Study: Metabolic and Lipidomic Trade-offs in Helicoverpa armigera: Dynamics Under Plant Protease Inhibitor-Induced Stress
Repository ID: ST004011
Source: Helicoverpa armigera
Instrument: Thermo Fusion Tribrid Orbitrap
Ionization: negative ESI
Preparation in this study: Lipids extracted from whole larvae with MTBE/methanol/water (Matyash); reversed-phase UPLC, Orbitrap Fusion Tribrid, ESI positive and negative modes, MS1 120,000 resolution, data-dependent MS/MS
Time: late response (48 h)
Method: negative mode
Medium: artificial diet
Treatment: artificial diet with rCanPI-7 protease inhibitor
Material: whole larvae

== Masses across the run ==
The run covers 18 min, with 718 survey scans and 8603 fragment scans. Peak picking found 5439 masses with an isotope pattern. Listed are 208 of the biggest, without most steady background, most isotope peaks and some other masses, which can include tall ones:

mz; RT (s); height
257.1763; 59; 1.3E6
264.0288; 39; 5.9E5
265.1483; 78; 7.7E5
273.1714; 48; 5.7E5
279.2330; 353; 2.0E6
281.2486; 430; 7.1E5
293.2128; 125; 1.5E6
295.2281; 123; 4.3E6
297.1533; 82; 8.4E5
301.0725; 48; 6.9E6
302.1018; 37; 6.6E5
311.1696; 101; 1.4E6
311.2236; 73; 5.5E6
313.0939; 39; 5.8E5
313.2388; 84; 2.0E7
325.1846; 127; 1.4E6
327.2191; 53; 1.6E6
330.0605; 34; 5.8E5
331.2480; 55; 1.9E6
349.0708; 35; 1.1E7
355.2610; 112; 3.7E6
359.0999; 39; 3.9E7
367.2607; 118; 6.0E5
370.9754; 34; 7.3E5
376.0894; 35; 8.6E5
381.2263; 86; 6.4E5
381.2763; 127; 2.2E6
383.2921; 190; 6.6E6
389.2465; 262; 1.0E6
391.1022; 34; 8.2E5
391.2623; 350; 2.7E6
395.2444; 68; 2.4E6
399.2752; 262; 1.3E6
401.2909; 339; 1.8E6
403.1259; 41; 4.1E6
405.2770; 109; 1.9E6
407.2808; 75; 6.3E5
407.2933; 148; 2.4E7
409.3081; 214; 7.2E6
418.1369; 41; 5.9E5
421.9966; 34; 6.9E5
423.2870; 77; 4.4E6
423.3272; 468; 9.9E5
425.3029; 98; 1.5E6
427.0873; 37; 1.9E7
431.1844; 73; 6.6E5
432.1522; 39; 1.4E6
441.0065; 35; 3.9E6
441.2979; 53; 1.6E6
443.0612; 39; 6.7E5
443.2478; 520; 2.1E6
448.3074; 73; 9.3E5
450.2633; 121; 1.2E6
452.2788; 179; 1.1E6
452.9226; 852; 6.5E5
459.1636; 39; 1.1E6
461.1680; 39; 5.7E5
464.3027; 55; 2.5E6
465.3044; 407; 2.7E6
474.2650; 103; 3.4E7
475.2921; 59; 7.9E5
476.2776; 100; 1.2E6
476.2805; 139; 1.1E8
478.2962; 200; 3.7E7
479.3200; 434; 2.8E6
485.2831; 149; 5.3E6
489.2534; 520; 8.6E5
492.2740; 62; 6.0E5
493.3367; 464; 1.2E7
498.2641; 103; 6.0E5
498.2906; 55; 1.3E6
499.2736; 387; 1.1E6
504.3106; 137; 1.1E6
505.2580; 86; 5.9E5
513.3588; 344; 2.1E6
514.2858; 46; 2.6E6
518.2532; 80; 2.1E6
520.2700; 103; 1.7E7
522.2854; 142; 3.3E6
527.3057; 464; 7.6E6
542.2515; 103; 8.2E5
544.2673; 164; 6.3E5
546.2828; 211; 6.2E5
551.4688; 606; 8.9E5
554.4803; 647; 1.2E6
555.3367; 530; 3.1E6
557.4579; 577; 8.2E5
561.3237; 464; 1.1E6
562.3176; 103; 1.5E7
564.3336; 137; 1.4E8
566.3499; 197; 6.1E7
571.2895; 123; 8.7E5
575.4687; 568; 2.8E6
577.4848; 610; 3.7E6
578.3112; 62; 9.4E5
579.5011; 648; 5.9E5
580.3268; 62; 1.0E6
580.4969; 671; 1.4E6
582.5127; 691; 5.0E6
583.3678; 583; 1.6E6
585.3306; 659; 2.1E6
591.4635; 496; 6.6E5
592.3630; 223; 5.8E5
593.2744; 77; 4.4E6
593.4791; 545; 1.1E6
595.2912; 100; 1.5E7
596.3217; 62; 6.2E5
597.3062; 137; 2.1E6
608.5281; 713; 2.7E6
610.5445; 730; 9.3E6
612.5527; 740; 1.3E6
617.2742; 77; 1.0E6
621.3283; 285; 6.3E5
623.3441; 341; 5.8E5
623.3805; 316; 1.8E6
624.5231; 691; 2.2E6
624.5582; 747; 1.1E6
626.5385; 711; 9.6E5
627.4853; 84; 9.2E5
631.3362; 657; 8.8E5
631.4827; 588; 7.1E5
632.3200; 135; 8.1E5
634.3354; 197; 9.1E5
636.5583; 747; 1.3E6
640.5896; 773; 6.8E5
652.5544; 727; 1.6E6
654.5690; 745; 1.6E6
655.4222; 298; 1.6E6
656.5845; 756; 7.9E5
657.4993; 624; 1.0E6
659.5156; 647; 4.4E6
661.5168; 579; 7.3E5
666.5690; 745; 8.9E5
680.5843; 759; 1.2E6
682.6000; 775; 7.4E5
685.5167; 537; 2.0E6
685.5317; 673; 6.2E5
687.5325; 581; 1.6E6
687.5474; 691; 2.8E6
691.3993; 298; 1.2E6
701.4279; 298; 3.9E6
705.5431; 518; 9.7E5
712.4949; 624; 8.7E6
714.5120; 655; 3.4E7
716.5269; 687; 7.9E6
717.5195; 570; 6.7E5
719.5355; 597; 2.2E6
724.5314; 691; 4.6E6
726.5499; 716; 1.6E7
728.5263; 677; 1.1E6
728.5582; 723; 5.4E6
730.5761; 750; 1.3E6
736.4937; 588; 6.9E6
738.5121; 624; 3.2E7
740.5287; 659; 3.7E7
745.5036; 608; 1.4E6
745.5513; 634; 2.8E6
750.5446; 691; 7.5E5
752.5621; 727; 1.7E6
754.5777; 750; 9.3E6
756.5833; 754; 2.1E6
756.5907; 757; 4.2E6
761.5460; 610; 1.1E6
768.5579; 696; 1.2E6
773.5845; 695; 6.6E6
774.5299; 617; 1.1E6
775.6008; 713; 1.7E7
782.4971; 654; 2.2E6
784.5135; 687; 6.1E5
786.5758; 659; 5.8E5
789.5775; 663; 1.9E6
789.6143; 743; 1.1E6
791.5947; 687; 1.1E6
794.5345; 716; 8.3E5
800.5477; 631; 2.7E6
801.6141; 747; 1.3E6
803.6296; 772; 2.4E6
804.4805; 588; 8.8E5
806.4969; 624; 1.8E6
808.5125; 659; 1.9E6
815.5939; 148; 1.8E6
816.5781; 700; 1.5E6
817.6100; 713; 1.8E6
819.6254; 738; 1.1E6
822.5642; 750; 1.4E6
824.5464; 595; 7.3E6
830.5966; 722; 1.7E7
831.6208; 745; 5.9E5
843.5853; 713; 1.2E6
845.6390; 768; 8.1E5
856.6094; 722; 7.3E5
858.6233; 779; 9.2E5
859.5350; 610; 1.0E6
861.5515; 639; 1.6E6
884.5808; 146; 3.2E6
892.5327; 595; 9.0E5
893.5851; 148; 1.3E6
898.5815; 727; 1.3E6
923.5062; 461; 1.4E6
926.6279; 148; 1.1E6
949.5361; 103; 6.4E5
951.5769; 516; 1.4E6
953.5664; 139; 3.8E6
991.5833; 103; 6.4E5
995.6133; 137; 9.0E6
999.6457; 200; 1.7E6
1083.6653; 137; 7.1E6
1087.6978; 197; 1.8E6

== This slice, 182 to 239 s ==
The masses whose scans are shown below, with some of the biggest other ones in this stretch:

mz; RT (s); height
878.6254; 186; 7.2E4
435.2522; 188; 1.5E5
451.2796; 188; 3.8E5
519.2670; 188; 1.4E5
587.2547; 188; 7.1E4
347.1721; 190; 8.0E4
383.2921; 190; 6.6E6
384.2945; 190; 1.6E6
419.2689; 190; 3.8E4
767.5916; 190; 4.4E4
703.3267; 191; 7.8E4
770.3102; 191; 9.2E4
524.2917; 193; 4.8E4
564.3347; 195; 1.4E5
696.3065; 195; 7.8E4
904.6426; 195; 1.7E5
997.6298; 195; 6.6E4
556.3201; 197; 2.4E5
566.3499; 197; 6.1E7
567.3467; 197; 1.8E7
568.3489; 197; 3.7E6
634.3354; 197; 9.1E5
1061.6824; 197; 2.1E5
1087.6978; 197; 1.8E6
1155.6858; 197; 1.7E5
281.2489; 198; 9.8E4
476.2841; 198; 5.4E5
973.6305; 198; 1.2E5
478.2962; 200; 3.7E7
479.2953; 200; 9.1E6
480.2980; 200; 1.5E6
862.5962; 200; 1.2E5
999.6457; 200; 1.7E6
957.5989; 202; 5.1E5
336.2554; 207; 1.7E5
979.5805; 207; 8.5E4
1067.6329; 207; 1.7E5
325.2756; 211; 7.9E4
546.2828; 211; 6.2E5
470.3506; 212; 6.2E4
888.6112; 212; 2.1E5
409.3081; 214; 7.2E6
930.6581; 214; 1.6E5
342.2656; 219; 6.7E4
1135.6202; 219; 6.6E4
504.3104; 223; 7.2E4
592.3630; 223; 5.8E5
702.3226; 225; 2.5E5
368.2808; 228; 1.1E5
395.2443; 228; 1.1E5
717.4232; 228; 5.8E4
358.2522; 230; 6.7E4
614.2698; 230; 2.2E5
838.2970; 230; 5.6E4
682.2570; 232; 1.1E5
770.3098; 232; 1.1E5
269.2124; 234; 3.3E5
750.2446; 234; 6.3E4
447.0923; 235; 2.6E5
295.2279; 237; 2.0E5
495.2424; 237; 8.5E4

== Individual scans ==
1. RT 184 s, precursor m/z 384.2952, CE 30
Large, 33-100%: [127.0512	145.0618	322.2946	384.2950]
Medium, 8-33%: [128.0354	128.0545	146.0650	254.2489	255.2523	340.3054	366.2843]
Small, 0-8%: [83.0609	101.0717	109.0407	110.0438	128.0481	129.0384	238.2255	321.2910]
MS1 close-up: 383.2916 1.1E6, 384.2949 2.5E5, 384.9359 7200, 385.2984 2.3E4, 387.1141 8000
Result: Ion formula C21H39N2O4-; adduct and structure open. The selected precursor is its M+1 isotope peak.

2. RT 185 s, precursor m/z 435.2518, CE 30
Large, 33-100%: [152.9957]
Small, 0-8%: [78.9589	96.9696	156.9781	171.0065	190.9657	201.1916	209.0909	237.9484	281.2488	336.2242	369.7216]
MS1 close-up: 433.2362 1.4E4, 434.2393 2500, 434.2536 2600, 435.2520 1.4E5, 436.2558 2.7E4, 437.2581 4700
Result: LPA 18:1, C21H41O7P, [M-H]- (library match). Compound class: lysophosphatidic acid.
Peak formulas, by exact mass: m/z 78.9589 O3P-; m/z 96.9696 H2O4P-; m/z 152.9957 C3H6O5P-; m/z 171.0065 C3H8O6P-; m/z 281.2488 C18H33O2-

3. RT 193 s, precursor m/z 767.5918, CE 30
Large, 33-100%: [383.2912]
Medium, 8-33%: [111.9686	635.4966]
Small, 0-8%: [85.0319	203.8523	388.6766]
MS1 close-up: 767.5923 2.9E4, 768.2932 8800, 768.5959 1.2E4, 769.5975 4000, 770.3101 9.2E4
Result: Ion formula C42H79N4O8-; adduct and structure open. Class: Carboxylic acids and derivatives. Another ion of the same compound would help confirm this.
Peak formulas, by exact mass: m/z 383.2912 C21H39N2O4-

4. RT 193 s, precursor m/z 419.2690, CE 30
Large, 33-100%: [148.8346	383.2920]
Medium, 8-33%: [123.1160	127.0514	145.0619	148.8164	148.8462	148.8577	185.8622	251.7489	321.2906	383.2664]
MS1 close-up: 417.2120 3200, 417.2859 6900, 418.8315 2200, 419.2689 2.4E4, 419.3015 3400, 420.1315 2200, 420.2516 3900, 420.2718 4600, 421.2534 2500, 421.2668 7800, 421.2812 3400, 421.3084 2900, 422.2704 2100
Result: [M+Cl]- of C21H40N2O4; a weak lead is Gln-C16:0, CCCCCCCCCCCCCCCC(=O)NC(CCC(N)=O)C(=O)O or something close to it.

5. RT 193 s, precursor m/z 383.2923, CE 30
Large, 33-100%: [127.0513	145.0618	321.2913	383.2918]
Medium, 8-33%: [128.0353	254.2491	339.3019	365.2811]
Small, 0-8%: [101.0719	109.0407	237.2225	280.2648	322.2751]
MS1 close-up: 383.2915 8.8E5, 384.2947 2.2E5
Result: Elutes with scan 4, and together they fit one molecule, C21H40N2O4, as [M+Cl]- there and [M-H]- here. That would make the ion C21H39N2O4-.
Peak formulas, by exact mass: m/z 101.0719 C4H9N2O-; m/z 109.0407 C5H5N2O-; m/z 127.0513 C5H7N2O2-; m/z 128.0353 C5H6NO3-; m/z 145.0618 C5H9N2O3-; m/z 254.2491 C16H32NO-; m/z 321.2913 C20H37N2O- (loss of CH2O3); m/z 339.3019 C20H39N2O2- (loss of CO2); m/z 365.2811 C21H37N2O3- (loss of H2O); m/z 383.2918 C21H39N2O4- (precursor)

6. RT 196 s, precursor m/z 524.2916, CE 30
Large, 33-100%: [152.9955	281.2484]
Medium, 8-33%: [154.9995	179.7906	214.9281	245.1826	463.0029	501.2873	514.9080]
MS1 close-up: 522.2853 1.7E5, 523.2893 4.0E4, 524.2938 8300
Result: Probably LPS 18:1, C24H46NO9P, as [M-H]-. The selected precursor is its M+2 isotope peak.

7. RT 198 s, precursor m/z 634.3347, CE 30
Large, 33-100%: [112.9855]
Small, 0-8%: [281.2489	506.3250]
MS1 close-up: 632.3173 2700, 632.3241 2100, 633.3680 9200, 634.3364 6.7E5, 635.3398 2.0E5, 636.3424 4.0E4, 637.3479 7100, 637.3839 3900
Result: Ion formula C28H54NNaO11P-; adduct and structure open. Another ion of the same compound would help confirm this.
Peak formulas, by exact mass: m/z 112.9855 C2H2NaO4-; m/z 281.2489 C18H33O2-

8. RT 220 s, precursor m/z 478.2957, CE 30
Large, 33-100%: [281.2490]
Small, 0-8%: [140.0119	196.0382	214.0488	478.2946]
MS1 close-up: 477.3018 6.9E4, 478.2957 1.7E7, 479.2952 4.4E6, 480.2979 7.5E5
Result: A weak lead: LPE 18:1, C23H46NO7P, [M-H]-.
Peak formulas, by exact mass: m/z 196.0382 C5H11NO5P-; m/z 281.2490 C18H33O2-; m/z 478.2946 C23H45NO7P- (precursor)

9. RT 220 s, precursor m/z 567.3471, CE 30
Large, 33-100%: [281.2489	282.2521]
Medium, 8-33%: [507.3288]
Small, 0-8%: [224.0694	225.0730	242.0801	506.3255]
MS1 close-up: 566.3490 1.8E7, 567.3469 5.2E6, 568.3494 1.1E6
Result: Ion formula probably C27H53NO9P-. The selected precursor is its M+1 isotope peak.

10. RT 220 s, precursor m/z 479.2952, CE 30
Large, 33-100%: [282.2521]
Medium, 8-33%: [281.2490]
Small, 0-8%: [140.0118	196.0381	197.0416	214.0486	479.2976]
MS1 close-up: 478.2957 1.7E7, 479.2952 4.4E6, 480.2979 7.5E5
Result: Ion formula C23H45NO7P-; adduct and structure open. The selected precursor is its M+1 isotope peak.

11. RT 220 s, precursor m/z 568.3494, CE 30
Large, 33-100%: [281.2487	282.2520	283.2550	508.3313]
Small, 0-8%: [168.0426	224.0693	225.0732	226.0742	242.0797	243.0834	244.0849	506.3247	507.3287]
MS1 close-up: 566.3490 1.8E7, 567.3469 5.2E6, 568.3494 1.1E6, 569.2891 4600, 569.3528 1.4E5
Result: A weak lead: LPC 18:1, C26H52NO7P, [M+HCOO]-. The selected precursor is its M+2 isotope peak.

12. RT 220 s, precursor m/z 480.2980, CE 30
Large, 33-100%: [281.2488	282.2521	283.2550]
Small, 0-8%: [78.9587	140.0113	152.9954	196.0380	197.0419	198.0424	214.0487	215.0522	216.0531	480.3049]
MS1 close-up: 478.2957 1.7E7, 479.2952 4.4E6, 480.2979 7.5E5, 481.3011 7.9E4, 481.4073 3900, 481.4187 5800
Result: Probably LPE 18:1, C23H46NO7P, as [M-H]-. The selected precursor is its M+2 isotope peak.

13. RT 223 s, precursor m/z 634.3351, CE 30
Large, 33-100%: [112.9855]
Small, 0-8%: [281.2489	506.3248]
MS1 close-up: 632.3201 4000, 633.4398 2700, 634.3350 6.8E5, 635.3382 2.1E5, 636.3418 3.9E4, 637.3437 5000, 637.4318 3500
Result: Ion formula probably C28H54NNaO11P-. Another ion of the same compound would help confirm this.
Peak formulas, by exact mass: m/z 112.9855 C2H2NaO4-; m/z 281.2489 C18H33O2-

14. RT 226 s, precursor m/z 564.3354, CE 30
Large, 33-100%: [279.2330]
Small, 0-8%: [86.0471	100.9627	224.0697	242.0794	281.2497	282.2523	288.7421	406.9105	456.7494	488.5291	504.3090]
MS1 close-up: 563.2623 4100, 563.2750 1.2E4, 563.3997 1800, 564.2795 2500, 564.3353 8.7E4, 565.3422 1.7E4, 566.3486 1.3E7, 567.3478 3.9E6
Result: C27H51NO9P-; most likely C26H50NO7P as [M+HCOO]-. No structure assigned. This scan alone may not settle the call.
Peak formulas, by exact mass: m/z 279.2330 C18H31O2-; m/z 281.2497 C18H33O2-; m/z 504.3090 C25H47NO7P- (loss of C2H4O2)

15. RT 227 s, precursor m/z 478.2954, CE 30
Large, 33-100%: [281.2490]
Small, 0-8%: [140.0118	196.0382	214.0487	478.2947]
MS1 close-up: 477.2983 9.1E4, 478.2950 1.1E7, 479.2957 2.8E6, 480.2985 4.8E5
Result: A weak lead: LPE 18:1, C23H46NO7P, [M-H]-.
Peak formulas, by exact mass: m/z 196.0382 C5H11NO5P-; m/z 281.2490 C18H33O2-; m/z 478.2947 C23H45NO7P- (precursor)

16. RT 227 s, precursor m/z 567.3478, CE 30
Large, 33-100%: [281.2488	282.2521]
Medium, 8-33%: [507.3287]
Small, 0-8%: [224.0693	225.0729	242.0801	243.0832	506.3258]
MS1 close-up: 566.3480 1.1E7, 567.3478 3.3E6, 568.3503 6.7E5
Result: Ion formula C27H53NO9P-; adduct and structure open. The selected precursor is its M+1 isotope peak.

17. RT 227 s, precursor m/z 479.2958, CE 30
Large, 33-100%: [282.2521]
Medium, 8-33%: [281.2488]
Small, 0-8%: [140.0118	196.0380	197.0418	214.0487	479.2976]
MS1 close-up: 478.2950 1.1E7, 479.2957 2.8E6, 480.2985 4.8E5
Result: Ion formula C23H45NO7P-; adduct and structure open. The selected precursor is its M+1 isotope peak.

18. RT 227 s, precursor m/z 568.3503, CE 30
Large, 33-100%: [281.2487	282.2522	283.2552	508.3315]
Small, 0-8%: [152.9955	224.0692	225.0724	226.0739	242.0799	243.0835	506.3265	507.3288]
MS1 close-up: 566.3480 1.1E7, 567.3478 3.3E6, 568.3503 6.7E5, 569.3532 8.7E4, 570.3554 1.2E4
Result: A weak lead: LPC 18:1, C26H52NO7P, [M+HCOO]-. The selected precursor is its M+2 isotope peak.

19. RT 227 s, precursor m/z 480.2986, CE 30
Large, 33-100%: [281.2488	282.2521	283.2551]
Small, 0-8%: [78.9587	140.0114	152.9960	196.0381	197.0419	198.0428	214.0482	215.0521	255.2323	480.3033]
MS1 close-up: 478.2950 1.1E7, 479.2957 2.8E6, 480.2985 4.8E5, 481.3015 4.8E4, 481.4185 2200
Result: Probably LPE 18:1, C23H46NO7P, as [M-H]-. The selected precursor is its M+2 isotope peak.

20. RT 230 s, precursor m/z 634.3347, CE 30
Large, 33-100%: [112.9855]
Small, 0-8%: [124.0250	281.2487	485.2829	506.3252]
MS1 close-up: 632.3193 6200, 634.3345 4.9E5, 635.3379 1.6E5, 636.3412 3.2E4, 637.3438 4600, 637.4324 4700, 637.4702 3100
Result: Ion formula probably C28H54NNaO11P-. Another ion of the same compound would help confirm this.
Peak formulas, by exact mass: m/z 112.9855 C2H2NaO4-; m/z 281.2487 C18H33O2-

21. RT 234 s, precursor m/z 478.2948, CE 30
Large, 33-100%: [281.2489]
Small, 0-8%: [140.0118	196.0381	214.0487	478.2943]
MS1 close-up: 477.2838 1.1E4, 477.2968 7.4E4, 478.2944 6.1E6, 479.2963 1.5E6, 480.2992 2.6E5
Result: A weak lead: LPE 18:1, C23H46NO7P, [M-H]-.
Peak formulas, by exact mass: m/z 196.0381 C5H11NO5P-; m/z 281.2489 C18H33O2-; m/z 478.2943 C23H45NO7P- (precursor)

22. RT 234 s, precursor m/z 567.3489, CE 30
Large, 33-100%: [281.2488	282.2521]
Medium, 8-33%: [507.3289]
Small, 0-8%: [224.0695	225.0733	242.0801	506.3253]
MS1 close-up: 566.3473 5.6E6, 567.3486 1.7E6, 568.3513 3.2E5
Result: Ion formula C27H53NO9P-; adduct and structure open. The selected precursor is its M+1 isotope peak.

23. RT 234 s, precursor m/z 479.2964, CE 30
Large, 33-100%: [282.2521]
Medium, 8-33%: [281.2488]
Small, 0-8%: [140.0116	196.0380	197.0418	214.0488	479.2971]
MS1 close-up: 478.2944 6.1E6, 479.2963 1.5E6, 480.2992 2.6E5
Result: Ion formula C23H45NO7P-; adduct and structure open. The selected precursor is its M+1 isotope peak.

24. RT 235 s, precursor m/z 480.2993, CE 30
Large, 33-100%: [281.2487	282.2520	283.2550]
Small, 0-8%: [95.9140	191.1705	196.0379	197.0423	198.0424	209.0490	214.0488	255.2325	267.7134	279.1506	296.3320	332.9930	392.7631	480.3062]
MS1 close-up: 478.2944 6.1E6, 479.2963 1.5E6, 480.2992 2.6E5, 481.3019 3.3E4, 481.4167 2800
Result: A weak lead: LPE 18:1, C23H46NO7P, [M-H]-. The selected precursor is its M+2 isotope peak.

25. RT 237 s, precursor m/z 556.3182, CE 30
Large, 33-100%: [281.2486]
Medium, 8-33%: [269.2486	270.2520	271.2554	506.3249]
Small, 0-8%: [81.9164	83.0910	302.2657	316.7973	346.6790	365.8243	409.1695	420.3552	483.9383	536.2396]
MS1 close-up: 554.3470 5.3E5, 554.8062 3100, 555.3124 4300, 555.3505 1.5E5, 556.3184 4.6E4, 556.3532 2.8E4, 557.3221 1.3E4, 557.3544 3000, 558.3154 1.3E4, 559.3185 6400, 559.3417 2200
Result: Probably LPC 18:1, C26H52NO7P, as [M+Cl]-.
Peak formulas, by exact mass: m/z 269.2486 C17H33O2-; m/z 281.2486 C18H33O2-

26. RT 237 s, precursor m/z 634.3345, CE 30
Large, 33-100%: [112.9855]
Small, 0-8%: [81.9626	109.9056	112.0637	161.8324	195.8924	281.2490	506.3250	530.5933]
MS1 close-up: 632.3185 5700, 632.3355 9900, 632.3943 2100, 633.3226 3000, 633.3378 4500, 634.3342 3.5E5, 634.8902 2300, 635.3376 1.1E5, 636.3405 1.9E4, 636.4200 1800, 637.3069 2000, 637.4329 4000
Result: Appears at about the same time as scan 25, and the two masses fit one molecule, C26H52NO7P, as [M+Cl]- there and [M+CF3COO]- here. Going by this scan only: Ion formula probably C28H54NNaO11P-. Another ion of the same compound would help confirm this.
Peak formulas, by exact mass: m/z 112.9855 C2H2NaO4-; m/z 281.2490 C18H33O2-

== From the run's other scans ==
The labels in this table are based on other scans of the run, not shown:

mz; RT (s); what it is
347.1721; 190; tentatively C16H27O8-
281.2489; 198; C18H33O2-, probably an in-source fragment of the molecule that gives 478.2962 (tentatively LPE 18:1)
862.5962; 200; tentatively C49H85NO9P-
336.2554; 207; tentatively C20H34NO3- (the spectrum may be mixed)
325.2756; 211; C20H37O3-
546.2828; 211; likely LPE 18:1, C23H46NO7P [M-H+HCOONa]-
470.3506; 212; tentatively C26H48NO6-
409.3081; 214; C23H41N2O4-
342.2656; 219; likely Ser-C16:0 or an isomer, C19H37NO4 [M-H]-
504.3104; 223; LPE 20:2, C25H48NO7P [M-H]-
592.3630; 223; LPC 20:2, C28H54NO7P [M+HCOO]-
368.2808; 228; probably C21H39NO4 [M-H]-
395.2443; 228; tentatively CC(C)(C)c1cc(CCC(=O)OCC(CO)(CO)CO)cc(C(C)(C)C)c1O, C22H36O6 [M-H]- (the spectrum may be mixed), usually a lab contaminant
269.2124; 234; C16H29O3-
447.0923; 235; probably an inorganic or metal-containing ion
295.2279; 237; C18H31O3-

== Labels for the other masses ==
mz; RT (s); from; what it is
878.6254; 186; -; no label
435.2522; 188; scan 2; putatively LPA 18:1, C21H41O7P [M-H]-
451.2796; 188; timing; probably [M-H+HCOONa]- of the molecule that gives 419.2689 (tentatively Gln-C16:0 or an isomer)
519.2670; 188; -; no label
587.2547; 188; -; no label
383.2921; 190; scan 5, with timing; probably [M-H]- of the molecule that gives 419.2689 (tentatively Gln-C16:0 or an isomer)
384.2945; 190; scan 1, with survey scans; probably an isotope peak of 383.2921
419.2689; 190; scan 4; tentatively Gln-C16:0 or an isomer, C21H40N2O4 [M+Cl]-
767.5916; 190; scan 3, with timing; probably [2M-H]- of the molecule that gives 419.2689 (tentatively Gln-C16:0 or an isomer)
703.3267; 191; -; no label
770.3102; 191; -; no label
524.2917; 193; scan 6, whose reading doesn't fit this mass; no label
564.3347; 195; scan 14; probably C26H50NO7P [M+HCOO]-
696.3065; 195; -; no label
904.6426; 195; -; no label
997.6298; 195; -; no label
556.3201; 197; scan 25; likely LPC 18:1, C26H52NO7P [M+Cl]-
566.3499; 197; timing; probably [M+HCOO]- of the molecule that gives 556.3201 (likely LPC 18:1)
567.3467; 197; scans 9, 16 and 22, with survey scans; probably an isotope peak of 566.3499
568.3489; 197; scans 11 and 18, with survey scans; probably an isotope peak of 566.3499
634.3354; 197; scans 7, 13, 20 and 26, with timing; probably C28H54NNaO11P-, though it may just be [M+CF3COO]- of the molecule that gives 556.3201 (likely LPC 18:1)
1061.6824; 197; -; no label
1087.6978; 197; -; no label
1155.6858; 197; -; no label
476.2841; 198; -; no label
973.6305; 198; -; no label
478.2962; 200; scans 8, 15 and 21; tentatively LPE 18:1, C23H46NO7P [M-H]-
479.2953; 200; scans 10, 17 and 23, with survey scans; probably an isotope peak of 478.2962
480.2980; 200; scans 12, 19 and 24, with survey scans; probably an isotope peak of 478.2962
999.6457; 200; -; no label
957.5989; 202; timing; probably [2M-H]- of the molecule that gives 478.2962 (tentatively LPE 18:1)
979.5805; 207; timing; probably [2M+Na-2H]- of the molecule that gives 546.2828 (likely LPE 18:1)
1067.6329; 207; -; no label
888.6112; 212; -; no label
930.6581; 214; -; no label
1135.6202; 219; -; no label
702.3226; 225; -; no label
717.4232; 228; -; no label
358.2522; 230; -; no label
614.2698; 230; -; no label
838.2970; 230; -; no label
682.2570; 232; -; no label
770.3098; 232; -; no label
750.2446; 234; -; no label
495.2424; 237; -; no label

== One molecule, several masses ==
- At 190 s, 4 masses probably come from one molecule, tentatively Gln-C16:0 or an isomer (C21H40N2O4): 419.2689 [M+Cl]-, 383.2921 [M-H]-, 451.2796 [M-H+HCOONa]- and 767.5916 [2M-H]-.
- At 197 s, 2 masses probably come from one molecule, likely LPC 18:1 (C26H52NO7P): 556.3201 [M+Cl]- and 566.3499 [M+HCOO]-.
- At 200 s, 3 masses probably come from one molecule, tentatively LPE 18:1 (C23H46NO7P): 478.2962 [M-H]-, 957.5989 [2M-H]- and 281.2489 fragment.
- At 211 s, 2 masses probably come from one molecule, likely LPE 18:1 (C23H46NO7P): 546.2828 [M-H+HCOONa]- and 979.5805 [2M+Na-2H]-.